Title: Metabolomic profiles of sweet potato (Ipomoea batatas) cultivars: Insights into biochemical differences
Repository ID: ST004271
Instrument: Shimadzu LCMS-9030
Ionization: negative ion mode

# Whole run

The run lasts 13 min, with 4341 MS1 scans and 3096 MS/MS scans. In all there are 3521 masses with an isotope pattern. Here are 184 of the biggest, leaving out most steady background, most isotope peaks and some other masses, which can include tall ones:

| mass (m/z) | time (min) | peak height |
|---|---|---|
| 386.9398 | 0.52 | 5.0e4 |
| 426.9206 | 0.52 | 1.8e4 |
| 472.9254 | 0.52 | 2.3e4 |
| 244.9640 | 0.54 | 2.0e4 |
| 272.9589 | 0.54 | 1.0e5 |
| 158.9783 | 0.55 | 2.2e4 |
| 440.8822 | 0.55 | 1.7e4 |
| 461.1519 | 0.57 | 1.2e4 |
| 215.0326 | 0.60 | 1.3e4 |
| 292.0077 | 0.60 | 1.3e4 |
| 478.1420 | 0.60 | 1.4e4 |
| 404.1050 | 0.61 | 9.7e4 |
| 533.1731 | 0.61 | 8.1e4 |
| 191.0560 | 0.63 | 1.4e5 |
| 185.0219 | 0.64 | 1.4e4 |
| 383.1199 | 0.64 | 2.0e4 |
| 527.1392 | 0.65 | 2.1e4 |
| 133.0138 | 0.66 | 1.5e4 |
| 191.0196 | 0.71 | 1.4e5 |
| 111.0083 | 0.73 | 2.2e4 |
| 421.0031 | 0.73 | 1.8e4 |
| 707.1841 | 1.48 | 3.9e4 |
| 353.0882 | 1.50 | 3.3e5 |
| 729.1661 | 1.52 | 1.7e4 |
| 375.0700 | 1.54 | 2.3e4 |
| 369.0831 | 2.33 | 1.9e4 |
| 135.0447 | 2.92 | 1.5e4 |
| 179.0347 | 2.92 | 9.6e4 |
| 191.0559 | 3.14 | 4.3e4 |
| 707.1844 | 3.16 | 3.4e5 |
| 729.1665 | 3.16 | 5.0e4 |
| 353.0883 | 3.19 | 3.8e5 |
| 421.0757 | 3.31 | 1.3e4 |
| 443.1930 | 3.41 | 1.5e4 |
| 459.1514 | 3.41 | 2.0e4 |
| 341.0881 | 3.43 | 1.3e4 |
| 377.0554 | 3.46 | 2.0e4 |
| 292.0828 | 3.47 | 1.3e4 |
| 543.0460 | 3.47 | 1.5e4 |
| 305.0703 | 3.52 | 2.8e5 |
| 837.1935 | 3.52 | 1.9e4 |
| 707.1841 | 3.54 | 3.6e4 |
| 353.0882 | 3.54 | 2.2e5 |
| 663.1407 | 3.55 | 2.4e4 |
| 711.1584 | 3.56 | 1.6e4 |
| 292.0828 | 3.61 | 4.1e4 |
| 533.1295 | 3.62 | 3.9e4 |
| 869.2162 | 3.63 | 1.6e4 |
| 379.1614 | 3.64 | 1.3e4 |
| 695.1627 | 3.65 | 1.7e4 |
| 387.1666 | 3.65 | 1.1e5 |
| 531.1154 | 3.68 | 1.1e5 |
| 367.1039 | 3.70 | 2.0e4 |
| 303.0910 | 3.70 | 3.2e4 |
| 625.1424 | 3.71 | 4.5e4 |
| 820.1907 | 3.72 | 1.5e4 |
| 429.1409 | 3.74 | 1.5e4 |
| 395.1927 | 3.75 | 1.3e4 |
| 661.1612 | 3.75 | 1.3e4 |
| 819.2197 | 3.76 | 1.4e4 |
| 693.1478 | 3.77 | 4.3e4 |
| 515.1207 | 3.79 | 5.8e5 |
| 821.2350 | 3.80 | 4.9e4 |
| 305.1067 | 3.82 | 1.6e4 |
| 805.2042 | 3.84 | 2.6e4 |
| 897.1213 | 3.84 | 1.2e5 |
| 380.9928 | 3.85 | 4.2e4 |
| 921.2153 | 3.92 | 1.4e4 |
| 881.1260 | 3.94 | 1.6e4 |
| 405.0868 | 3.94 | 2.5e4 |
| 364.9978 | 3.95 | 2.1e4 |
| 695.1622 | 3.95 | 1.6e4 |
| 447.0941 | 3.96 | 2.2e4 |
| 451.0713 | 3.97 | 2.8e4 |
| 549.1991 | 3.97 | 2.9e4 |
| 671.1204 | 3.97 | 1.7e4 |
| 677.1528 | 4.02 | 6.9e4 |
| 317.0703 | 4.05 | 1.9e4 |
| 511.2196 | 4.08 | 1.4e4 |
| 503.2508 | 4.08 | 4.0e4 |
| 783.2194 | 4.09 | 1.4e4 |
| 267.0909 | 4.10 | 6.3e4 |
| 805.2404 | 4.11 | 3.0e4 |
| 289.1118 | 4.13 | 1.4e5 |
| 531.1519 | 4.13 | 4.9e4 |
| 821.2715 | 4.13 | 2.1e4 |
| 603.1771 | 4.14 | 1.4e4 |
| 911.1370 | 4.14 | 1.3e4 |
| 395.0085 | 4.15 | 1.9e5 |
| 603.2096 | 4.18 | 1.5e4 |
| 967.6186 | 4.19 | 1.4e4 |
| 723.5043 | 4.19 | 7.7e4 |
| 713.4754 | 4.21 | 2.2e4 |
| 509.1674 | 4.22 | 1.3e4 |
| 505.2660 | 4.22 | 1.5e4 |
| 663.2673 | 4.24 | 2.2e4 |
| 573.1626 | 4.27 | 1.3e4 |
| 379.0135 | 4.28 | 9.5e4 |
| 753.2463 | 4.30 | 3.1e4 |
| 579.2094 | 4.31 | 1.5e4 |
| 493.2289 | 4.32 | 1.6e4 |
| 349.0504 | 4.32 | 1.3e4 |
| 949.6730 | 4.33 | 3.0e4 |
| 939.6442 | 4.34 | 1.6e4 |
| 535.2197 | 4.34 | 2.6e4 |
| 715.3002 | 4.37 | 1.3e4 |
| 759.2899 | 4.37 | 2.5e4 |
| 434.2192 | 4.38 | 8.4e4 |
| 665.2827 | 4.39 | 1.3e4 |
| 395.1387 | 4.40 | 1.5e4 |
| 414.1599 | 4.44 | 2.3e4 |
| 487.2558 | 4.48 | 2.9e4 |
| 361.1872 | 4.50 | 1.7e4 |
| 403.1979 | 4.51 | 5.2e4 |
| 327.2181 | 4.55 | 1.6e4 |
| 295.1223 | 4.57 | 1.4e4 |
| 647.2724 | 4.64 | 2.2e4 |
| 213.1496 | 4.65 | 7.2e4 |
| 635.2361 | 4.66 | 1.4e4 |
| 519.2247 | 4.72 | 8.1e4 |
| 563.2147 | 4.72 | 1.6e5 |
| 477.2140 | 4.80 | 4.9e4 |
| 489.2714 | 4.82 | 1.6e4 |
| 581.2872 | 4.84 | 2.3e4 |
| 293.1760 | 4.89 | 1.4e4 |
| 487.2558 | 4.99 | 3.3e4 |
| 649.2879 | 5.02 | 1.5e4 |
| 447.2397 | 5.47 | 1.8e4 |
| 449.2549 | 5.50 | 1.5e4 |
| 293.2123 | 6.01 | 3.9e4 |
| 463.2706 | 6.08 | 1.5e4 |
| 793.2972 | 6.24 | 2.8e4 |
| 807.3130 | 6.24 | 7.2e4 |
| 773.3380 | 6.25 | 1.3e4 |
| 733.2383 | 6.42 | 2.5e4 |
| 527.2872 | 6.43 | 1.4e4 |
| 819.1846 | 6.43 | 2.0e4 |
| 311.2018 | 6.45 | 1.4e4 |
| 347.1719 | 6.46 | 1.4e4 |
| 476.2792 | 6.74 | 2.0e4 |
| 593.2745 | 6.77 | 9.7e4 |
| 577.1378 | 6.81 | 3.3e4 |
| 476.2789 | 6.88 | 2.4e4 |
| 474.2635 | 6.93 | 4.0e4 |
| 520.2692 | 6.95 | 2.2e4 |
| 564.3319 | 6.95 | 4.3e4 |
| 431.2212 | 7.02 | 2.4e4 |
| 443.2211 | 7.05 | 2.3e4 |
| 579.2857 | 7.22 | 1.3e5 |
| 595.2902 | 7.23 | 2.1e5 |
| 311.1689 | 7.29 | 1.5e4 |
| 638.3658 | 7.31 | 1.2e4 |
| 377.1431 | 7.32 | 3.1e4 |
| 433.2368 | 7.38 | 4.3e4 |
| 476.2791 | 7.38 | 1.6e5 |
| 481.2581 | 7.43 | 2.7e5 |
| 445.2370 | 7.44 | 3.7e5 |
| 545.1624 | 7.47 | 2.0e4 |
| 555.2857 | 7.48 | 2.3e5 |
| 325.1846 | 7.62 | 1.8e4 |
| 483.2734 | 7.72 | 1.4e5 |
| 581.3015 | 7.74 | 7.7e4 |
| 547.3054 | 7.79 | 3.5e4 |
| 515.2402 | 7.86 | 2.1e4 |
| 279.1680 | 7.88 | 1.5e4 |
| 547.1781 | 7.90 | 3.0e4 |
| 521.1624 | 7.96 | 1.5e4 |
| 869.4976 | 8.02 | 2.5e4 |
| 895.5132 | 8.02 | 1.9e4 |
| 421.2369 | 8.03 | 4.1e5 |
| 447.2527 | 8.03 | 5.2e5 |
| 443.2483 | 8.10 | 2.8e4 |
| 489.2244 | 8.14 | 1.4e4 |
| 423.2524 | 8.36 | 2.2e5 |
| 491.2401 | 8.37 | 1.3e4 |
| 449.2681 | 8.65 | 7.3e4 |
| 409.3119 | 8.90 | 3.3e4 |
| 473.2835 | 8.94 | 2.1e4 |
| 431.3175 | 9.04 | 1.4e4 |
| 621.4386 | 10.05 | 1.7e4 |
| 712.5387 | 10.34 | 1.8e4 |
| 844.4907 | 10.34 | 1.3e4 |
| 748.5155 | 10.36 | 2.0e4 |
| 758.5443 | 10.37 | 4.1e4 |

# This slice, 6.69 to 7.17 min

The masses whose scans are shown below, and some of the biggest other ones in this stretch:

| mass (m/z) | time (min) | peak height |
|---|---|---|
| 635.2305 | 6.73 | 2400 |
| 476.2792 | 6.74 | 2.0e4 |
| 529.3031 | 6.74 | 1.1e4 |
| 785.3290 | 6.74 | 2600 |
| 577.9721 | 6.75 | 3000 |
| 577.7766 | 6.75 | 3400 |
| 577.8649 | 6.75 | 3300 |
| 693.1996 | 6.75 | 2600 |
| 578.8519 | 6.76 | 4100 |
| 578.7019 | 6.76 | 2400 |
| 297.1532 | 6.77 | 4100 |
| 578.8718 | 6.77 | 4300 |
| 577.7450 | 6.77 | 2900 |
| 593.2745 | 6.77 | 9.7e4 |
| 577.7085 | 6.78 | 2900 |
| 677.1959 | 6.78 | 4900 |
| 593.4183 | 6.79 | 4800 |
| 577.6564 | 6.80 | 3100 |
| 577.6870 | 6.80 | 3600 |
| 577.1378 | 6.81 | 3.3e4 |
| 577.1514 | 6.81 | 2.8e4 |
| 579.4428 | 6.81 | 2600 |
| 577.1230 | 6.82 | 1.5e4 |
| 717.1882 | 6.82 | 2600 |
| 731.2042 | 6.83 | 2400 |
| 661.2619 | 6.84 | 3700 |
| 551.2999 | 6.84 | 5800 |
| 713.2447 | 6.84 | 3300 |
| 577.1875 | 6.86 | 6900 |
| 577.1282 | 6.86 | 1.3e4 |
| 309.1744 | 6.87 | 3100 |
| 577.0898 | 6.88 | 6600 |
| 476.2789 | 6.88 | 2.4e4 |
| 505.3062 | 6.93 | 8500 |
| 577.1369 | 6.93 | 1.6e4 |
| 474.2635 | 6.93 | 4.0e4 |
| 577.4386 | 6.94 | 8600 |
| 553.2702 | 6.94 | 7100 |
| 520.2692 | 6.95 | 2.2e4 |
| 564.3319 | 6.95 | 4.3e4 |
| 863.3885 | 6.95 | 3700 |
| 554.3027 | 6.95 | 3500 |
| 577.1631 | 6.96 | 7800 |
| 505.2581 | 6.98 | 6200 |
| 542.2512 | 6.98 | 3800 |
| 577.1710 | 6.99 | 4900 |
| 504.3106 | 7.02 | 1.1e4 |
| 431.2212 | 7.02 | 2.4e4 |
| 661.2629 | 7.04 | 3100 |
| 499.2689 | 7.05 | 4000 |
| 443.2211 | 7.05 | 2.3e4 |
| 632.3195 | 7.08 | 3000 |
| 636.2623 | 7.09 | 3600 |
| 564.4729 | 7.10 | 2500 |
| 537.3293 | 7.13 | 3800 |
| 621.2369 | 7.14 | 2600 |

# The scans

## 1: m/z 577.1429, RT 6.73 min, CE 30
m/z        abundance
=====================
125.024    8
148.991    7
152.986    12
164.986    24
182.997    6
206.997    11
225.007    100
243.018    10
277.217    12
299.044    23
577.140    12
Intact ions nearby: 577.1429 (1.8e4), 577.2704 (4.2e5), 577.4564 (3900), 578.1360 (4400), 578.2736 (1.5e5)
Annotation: Ranked ion formulas (unconfirmed): C24H33O12S2-, score 0.86. The first would be C24H34O12S2 as [M-H]-. Assuming C24H33O12S2-: assigned product ions: 299.044 C9H15O9S-, 277.217 C18H29O2-, 243.018 C6H11O8S-, 225.007 C6H9O7S-, 206.997 C6H7O6S-, 182.997 C4H7O6S-, 164.986 C4H5O5S-, 152.986 C3H5O5S-, 148.991 C4H5O4S-, 125.024 C6H5O3-. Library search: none. The spectrum may be mixed.

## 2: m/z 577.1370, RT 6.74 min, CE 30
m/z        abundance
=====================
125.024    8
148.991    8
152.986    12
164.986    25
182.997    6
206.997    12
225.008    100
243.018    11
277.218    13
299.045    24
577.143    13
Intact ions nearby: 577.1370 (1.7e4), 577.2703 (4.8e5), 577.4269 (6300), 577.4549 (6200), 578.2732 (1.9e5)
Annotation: Fragments with one fitting formula: 125.024 C6H5O3-. Ranked ion formulas (unconfirmed): C27H29O12S-, score 0.26. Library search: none. The spectrum may be mixed.

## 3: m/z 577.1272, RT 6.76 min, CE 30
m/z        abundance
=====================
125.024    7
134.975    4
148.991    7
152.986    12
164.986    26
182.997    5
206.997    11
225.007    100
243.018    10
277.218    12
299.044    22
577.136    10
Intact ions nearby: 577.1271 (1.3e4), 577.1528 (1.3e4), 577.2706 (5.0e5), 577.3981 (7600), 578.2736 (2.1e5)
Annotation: Fragments with one fitting formula: 125.024 C6H5O3-. Ranked ion formulas (unconfirmed): C20H33O15S2-, score 0.08. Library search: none. The spectrum may be mixed.

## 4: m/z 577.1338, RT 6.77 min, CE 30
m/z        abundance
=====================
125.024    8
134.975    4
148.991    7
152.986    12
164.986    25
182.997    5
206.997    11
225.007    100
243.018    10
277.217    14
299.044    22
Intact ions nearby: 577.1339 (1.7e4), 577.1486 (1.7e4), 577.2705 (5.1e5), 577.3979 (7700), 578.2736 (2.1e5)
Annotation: Ranked ion formulas (unconfirmed): C26H29N2O9S2-, score 0.17. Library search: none. The spectrum may be mixed.

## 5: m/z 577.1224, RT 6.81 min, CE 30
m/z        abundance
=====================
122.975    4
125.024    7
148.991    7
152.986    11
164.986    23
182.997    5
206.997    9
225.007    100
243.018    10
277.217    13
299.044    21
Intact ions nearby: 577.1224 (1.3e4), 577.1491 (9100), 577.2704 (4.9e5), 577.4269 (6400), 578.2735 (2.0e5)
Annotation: Ranked ion formulas (unconfirmed): C23H29O15S-, score 0.45. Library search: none. The spectrum may be mixed.

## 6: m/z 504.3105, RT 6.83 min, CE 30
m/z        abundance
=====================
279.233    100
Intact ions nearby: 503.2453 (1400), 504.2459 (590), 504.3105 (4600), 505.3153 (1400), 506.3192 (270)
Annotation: Composition C25H47NO7P-; not identified further. This ion alone may not settle the call. (p = 0.98).
Assigned peaks: 279.233 C18H31O2-

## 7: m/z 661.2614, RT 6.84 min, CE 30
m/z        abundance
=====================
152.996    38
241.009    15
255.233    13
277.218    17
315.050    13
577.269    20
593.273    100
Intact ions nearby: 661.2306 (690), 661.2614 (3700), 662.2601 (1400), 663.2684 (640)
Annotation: A weak lead: LPI 18:3, C27H47O12P, [M-H+HCOONa]-. This ion alone may not settle the call. (p = 0.61).
Assigned peaks: 241.009 C4H11NaO8P-; 255.233 C16H31O2-; 277.218 C18H29O2-; 315.050 C16H11O7-; 593.273 C27H46O12P- loss of CHNaO2

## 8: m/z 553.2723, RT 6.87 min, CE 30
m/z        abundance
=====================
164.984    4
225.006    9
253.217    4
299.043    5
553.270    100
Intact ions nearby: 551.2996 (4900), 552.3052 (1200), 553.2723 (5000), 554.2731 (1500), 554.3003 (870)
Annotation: Likely formula C25H46O11S ([M-H]-, ion C25H45O11S-). (p = 0.98). Likely class: Glycerolipids.
Assigned peaks: 225.006 C6H9O7S-; 253.217 C16H29O2-; 299.043 C9H15O9S-; 553.270 C25H45O11S- precursor

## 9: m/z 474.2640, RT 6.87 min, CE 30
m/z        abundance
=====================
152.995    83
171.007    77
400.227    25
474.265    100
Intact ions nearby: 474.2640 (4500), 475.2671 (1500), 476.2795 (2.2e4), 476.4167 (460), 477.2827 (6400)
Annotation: Best ion formula, uncertain: C23H41NO7P-. (p = 0.78). Likely class: Glycerophospholipids.
Assigned peaks: 152.995 C3H6O5P-; 171.007 C3H8O6P-; 400.227 C20H35NO5P- loss of C3H6O2; 474.265 C23H41NO7P- precursor

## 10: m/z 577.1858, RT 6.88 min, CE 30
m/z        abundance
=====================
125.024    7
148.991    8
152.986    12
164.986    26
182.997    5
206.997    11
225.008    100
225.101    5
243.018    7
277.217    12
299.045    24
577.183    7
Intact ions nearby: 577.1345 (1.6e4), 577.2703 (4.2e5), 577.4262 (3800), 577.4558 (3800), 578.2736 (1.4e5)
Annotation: Ranked ion formulas (unconfirmed): C27H33N2O10S-, score 0.09. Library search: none. The spectrum may be mixed.

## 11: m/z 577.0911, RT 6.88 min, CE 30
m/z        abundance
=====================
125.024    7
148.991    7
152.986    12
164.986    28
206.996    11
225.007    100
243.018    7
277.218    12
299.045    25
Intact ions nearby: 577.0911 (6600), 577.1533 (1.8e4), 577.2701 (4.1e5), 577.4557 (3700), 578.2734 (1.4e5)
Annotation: Ranked ion formulas (unconfirmed): C19H29O16S2-, score 0.11. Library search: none. The spectrum may be mixed.

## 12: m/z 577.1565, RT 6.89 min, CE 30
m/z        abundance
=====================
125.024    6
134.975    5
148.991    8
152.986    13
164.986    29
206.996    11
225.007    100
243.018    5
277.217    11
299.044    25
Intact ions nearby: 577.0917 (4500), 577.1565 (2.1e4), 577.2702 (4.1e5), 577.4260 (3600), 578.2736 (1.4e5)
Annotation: Ranked ion formulas (unconfirmed): C31H29O9S-, score 0.12. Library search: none. The spectrum may be mixed.

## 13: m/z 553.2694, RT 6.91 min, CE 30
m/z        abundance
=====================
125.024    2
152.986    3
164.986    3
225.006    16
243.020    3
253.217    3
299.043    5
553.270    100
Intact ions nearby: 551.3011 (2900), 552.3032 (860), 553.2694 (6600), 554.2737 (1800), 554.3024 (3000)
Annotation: Composition C25H45O11S-; not identified further.

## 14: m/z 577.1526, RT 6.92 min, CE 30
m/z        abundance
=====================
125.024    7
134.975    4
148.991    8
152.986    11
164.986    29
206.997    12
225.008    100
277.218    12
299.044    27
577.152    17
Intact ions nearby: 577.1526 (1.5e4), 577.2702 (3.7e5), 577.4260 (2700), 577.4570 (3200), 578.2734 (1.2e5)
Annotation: Fragments with one fitting formula: 125.024 C6H5O3-. Ranked ion formulas (unconfirmed): C31H29O9S-, score 0.10. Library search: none. The spectrum may be mixed.

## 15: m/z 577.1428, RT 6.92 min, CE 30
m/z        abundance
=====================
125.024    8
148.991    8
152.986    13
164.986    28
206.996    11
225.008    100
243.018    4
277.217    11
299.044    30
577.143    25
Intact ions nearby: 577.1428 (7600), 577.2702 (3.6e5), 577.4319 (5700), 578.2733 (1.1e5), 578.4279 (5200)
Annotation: Ranked ion formulas (unconfirmed): C24H33O12S2-, score 0.67. The first would be C24H34O12S2 as [M-H]-. Assuming C24H33O12S2-: assigned ions: 299.044 C9H15O9S-, 277.217 C18H29O2-, 243.018 C6H11O8S-, 225.008 C6H9O7S-, 206.996 C6H7O6S-, 164.986 C4H5O5S-, 152.986 C3H5O5S-, 148.991 C4H5O4S-, 125.024 C6H5O3-. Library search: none. The spectrum may be mixed.

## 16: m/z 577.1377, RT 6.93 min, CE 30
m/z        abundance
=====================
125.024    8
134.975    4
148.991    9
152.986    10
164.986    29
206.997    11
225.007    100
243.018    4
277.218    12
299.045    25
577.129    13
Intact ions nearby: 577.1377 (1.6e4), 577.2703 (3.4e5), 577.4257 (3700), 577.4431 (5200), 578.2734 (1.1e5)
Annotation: Fragments with one fitting formula: 125.024 C6H5O3-. Ranked ion formulas (unconfirmed): C27H29O12S-, score 0.28. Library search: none. The spectrum may be mixed.

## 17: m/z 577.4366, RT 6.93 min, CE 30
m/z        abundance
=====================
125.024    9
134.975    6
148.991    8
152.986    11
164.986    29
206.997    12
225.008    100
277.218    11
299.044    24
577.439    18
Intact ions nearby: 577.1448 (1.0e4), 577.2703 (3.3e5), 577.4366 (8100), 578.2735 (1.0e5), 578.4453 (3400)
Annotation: Fragments with one fitting formula: 125.024 C6H5O3-. Ranked ion formulas (unconfirmed): C30H62N2O6P-, score 0.17. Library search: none. The spectrum may be mixed.

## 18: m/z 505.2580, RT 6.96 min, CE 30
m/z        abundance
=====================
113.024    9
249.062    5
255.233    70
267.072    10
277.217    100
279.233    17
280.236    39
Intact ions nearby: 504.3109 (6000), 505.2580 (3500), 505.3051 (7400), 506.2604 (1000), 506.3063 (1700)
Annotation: A weak lead: LPG 18:3, C24H43O9P, [M-H]-. (p = 0.51) The spectrum may be mixed.
Assigned peaks: 113.024 C5H5O3-; 255.233 C16H31O2-; 277.217 C18H29O2-; 279.233 C18H31O2-

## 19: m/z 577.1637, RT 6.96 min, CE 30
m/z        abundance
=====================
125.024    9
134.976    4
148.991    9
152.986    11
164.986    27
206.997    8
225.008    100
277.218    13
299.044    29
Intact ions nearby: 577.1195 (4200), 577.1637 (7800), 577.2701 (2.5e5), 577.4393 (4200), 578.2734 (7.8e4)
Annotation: Ranked ion formulas (unconfirmed): C19H34N2O16P-, score 0.36. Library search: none. The spectrum may be mixed.

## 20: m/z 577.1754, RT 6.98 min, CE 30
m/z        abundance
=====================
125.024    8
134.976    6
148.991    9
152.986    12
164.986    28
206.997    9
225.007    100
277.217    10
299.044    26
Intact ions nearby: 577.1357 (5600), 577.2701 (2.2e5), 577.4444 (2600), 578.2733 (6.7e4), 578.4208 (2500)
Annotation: Ranked ion formulas (unconfirmed): C28H33O11S-, score 0.73. The first would be C28H34O11S as [M-H]-. Assuming C28H33O11S-: peaks explained: 299.044 C9H15O9S-, 225.007 C6H9O7S-, 206.997 C6H7O6S-, 164.986 C4H5O5S-, 152.986 C3H5O5S-, 148.991 C4H5O4S-, 134.976 C3H3O4S-, 125.024 C6H5O3-. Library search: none. The spectrum may be mixed.

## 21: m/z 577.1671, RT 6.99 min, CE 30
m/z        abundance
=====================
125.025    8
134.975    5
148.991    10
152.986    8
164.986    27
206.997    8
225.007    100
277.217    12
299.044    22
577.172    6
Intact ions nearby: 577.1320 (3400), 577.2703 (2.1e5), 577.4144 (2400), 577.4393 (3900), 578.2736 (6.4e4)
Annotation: Fragments with one fitting formula: 125.025 C6H5O3-. Ranked ion formulas (unconfirmed): C18H35N4O13P2-, score 0.19. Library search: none. The spectrum may be mixed.

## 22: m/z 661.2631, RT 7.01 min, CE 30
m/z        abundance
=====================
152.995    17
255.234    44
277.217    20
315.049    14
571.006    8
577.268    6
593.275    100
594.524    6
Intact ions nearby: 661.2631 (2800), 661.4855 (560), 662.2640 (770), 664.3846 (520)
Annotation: Probably LPI 18:3, C27H47O12P, as [M-H+HCOONa]-. This ion alone may not settle the call. (p = 0.82).
Assigned peaks: 255.234 C16H31O2-; 277.217 C18H29O2-; 593.275 C27H46O12P- loss of CHNaO2

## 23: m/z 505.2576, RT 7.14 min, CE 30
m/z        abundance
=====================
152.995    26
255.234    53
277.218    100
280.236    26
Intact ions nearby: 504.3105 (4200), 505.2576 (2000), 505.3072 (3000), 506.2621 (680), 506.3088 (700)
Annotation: A weak lead: LPG 18:3, C24H43O9P, [M-H]-. (p = 0.51) The spectrum may be mixed.
Assigned peaks: 152.995 C3H6O5P-; 255.234 C16H31O2-; 277.218 C18H29O2-

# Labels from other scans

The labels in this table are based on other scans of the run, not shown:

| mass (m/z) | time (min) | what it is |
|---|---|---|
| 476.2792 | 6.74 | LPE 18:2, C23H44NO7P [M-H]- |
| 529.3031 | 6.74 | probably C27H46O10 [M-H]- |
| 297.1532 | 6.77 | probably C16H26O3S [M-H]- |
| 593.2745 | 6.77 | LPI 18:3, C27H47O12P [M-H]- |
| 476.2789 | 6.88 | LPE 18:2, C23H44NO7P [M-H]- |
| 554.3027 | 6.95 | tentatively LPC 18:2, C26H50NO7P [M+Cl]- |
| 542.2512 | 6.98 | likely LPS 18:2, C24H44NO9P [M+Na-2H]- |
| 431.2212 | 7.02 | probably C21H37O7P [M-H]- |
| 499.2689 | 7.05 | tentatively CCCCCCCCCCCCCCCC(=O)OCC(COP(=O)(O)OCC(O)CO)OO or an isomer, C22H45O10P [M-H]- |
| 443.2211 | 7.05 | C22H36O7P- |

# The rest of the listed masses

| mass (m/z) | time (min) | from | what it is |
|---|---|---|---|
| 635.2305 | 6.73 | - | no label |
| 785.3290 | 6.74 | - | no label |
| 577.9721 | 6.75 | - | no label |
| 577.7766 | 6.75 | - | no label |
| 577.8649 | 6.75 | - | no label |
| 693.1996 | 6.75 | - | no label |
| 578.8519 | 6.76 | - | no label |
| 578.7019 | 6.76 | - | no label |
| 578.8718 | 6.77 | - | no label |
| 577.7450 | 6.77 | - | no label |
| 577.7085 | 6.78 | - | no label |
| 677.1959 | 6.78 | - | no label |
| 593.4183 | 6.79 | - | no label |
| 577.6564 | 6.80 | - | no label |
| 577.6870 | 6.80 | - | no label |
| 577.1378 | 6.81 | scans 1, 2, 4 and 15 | no label |
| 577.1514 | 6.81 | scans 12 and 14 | no label |
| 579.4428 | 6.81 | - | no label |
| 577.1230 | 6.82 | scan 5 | no label |
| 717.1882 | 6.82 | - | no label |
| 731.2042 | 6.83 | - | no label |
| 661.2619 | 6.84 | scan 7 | tentatively LPI 18:3, C27H47O12P [M-H+HCOONa]- |
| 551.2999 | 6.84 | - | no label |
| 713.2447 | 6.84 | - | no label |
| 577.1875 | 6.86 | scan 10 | no label |
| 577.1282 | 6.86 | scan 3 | no label |
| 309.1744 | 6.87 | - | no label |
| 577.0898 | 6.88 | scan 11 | no label |
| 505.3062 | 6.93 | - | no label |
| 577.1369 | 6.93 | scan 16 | no label |
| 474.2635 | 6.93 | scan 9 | tentatively C23H41NO7P- |
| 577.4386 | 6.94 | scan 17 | no label |
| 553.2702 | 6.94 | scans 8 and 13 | probably C25H46O11S [M-H]- |
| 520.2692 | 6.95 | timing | probably [M-H]- of the molecule that gives 542.2512 (likely LPS 18:2) |
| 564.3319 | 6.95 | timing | probably [M+HCOO]- of the molecule that gives 554.3027 (tentatively LPC 18:2) |
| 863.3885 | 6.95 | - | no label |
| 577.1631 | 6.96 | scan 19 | no label |
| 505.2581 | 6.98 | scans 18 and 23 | tentatively LPG 18:3, C24H43O9P [M-H]- (the spectrum may be mixed) |
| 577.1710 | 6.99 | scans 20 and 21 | no label |
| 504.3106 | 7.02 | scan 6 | probably C25H47NO7P- |
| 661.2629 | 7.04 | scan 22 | likely LPI 18:3, C27H47O12P [M-H+HCOONa]- |
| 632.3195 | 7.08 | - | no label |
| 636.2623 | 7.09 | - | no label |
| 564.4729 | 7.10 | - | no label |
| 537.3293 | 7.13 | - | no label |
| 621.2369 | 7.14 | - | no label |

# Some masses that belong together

- At 6.95 min, 2 masses probably come from one molecule, tentatively LPC 18:2 (C26H50NO7P): 554.3027 [M+Cl]- and 564.3319 [M+HCOO]-.
- At 6.98 min, 2 masses probably come from one molecule, likely LPS 18:2 (C24H44NO9P): 542.2512 [M+Na-2H]- and 520.2692 [M-H]-.